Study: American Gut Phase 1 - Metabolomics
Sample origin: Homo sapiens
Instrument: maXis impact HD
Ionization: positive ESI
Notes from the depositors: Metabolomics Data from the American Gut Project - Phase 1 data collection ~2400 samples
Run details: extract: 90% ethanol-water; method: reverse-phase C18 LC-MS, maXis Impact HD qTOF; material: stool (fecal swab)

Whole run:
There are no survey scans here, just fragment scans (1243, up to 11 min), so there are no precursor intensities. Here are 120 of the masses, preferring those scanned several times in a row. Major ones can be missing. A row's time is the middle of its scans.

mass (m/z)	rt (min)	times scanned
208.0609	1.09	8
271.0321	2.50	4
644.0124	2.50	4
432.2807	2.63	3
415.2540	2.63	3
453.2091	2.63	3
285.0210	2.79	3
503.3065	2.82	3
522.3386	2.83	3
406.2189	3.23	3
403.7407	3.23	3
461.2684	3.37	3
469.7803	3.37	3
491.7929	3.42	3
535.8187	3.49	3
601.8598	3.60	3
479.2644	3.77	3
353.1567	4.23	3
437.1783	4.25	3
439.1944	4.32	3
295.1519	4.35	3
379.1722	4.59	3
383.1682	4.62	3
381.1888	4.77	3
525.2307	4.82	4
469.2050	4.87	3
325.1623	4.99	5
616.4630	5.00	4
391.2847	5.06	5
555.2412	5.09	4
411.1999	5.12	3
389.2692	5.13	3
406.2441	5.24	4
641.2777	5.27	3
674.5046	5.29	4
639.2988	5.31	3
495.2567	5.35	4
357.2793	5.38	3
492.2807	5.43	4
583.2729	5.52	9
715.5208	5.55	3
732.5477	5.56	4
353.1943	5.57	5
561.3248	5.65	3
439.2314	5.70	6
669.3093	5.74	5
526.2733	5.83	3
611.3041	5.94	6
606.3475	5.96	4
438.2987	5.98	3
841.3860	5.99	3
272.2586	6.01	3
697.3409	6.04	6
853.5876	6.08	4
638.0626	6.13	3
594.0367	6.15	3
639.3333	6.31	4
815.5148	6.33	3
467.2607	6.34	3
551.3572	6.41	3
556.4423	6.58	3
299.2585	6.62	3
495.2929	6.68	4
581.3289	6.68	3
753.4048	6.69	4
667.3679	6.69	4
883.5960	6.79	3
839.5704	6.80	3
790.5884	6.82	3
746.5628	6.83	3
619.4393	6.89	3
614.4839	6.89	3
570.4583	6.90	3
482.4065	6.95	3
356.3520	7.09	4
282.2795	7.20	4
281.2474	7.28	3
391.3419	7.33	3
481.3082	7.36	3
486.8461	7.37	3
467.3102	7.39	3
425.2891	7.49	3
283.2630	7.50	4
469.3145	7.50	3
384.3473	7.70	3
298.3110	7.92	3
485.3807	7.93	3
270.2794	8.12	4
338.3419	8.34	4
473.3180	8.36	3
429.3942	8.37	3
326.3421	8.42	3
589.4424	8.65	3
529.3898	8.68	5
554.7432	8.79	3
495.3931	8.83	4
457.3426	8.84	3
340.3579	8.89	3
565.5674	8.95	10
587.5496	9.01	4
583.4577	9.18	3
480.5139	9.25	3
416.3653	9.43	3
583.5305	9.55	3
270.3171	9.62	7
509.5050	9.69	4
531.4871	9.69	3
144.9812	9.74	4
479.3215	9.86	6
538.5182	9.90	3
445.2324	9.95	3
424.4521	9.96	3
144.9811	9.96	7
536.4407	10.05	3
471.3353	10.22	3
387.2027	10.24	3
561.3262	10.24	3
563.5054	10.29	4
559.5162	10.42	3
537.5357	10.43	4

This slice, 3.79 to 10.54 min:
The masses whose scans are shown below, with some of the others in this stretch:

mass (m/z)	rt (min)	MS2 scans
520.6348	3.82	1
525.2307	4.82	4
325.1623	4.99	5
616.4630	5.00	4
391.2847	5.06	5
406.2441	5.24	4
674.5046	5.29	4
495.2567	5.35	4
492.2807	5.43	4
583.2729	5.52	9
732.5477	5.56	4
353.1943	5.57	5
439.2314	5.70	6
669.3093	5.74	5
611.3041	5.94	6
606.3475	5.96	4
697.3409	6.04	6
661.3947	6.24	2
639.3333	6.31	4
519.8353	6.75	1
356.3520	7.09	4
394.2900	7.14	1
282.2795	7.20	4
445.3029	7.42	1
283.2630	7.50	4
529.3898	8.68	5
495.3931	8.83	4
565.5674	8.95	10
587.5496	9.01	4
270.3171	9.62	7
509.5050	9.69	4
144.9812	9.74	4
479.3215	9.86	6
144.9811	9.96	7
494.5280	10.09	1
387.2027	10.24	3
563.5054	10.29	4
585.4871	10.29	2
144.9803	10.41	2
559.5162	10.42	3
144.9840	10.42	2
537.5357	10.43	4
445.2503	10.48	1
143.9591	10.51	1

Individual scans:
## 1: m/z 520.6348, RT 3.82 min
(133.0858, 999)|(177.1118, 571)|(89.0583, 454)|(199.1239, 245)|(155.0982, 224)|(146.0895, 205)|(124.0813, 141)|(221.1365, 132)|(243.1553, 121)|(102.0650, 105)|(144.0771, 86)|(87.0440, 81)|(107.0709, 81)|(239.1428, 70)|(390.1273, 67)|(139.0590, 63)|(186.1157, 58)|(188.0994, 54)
Small ions: 107.0709 C4H11O3+, 102.0650 C3H8N3O+, 87.0440 C4H7O2+.

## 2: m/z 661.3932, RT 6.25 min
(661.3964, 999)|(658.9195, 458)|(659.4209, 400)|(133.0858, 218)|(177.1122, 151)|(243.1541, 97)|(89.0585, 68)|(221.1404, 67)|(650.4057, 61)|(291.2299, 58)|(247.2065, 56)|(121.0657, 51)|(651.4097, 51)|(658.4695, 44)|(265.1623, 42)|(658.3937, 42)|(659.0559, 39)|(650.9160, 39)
Unassigned.

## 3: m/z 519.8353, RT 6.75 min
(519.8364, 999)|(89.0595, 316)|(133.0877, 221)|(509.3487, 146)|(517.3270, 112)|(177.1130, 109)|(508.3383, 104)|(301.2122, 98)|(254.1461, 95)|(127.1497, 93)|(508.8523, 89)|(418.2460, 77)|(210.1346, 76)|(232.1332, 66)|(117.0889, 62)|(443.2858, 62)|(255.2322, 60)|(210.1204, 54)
Small ions: 89.0595 C4H9O2+. Possible markers: 89.0595 (polyethylene glycol unit).

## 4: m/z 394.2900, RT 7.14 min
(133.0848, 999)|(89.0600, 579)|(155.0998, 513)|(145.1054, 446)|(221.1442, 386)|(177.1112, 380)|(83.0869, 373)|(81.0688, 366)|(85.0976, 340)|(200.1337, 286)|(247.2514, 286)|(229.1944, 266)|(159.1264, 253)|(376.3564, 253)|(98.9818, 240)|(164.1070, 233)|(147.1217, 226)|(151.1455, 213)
Small ions: 164.1070 C10H14NO+, 89.0600 C4H9O2+. Possible markers: 89.0600 (polyethylene glycol unit).

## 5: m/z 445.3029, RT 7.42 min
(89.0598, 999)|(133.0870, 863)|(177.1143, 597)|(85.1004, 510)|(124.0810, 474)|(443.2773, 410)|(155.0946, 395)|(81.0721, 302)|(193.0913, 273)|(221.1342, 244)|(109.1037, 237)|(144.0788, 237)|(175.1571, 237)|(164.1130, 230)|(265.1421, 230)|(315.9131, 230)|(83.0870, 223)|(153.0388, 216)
Small ions: 89.0598 C4H9O2+, 85.1004 C6H13+. Possible markers: 89.0598 (polyethylene glycol unit).

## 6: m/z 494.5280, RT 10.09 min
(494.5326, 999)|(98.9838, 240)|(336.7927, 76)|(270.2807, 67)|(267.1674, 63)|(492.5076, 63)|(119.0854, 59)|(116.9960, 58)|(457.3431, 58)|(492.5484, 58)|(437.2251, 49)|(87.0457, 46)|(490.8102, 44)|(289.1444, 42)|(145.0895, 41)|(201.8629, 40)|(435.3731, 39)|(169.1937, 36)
Small ions: 169.1937 C12H25+, 119.0854 C9H11+.

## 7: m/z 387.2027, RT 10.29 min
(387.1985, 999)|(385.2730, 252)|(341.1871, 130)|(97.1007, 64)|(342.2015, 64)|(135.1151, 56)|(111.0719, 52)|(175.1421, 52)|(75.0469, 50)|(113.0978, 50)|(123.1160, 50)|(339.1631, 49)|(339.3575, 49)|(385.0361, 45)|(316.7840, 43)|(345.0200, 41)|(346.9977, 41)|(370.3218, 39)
Small ions: 123.1160 C9H15+, 97.1007 C7H13+.

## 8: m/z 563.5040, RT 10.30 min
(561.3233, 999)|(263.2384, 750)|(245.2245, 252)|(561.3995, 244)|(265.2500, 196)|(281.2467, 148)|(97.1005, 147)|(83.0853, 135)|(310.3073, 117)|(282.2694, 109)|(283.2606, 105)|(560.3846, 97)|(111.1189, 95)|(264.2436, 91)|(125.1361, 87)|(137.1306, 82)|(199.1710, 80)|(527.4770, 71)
The ion is C36H67O4+. A better scan would help confirm this.

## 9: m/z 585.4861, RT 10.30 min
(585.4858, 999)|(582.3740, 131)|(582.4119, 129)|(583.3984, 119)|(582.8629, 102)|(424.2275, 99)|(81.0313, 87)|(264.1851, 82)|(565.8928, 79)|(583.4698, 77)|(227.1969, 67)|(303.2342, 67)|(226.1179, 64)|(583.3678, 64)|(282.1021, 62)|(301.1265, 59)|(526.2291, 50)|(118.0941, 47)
Tentative composition C38H65O4+. A better scan would help confirm this.

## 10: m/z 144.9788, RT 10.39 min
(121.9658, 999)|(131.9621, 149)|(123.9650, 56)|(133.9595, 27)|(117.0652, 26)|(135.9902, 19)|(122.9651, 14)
Reads as inorganic or metal-containing ion. Estimated probability 0.80.

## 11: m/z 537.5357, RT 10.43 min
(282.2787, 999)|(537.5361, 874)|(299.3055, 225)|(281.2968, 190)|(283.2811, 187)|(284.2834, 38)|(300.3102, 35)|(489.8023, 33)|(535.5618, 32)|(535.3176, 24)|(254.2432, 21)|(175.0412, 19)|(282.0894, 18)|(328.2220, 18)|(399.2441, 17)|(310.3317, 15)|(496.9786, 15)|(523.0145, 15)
[M+H]+ of C34H68N2O2; a weak lead is N-[2-(hexadecanoylamino)ethyl]hexadecanamide, CCCCCCCCCCCCCCCC(=O)NCCNC(=O)CCCCCCCCCCCCCCC or something close to it. Estimated probability 0.63. Likely class: Fatty Acyls. A better scan would help confirm this.
Assigned peaks:
- 537.5361 precursor
- 299.3055 C18H39N2O+
- 282.2787 C18H36NO+

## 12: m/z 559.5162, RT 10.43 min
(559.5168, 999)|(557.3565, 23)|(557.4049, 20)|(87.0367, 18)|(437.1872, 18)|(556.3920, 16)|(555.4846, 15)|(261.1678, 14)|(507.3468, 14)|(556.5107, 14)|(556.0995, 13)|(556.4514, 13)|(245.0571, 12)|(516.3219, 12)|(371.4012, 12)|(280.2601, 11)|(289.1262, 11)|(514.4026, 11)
Comes out with scan 11, and together they fit one molecule, C34H68N2O2, as [M+H]+ there and [M+Na]+ here. That would make the ion C34H68N2NaO2+.

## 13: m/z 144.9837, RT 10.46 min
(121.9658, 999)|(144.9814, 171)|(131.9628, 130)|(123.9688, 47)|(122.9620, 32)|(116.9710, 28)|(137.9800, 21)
Tentative composition C5H2N2NaS+. A better scan would help confirm this. Some main peaks are unassigned, so the spectrum may be mixed.

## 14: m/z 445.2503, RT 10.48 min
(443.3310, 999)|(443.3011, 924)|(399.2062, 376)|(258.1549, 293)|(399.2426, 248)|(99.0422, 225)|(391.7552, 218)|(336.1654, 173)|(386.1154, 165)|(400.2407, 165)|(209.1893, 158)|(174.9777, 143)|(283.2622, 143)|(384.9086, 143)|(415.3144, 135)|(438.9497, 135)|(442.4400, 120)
Mass differences fit CH2O2 to 399.2426, C2H6O to 399.2062.

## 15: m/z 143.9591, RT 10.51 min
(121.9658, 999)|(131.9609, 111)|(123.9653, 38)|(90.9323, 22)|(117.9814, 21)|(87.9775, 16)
Reads as inorganic or metal-containing ion. A better scan would help confirm this. Estimated probability 0.68.

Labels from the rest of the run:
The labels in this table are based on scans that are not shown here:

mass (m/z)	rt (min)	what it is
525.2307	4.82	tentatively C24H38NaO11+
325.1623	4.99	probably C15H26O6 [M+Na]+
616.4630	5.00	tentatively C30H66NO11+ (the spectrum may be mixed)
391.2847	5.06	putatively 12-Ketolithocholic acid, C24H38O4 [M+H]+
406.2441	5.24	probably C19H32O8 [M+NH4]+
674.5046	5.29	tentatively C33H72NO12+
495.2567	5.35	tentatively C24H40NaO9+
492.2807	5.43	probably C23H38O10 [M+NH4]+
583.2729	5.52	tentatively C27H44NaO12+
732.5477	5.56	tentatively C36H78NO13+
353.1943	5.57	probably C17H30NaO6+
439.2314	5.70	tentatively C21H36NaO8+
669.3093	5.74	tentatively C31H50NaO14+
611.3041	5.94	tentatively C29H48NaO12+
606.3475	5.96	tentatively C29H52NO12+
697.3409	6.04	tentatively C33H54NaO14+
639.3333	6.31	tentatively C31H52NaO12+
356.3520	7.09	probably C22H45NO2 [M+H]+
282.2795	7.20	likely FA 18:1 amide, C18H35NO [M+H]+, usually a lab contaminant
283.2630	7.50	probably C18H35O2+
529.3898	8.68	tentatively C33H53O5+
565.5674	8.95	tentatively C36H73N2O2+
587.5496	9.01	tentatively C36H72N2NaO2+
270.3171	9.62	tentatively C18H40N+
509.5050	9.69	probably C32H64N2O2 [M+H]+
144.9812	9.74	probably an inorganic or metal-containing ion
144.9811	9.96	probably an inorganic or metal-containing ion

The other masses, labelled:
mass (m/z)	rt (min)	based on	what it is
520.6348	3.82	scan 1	not assigned
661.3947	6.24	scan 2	not assigned
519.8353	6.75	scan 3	not assigned
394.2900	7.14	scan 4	not assigned
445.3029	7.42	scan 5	not assigned
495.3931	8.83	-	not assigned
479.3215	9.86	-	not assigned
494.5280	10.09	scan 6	not assigned
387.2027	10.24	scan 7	not assigned
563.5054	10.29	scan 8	probably C36H67O4+
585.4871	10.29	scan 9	tentatively C38H65O4+
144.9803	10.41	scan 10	probably an inorganic or metal-containing ion
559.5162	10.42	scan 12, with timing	probably [M+Na]+ of the molecule that gives 537.5357 (tentatively N-[2-(hexadecanoylamino)ethyl]hexadecanamide or an isomer), usually a lab contaminant
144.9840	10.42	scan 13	tentatively C5H2N2NaS+ (the spectrum may be mixed)
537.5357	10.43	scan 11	tentatively N-[2-(hexadecanoylamino)ethyl]hexadecanamide or an isomer, C34H68N2O2 [M+H]+, usually a lab contaminant
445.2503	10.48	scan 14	not assigned
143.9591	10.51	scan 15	probably an inorganic or metal-containing ion

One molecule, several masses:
- At 10.43 min, 2 masses probably come from one molecule, tentatively N-[2-(hexadecanoylamino)ethyl]hexadecanamide or an isomer (C34H68N2O2), usually a lab contaminant: 537.5357 [M+H]+ and 559.5162 [M+Na]+.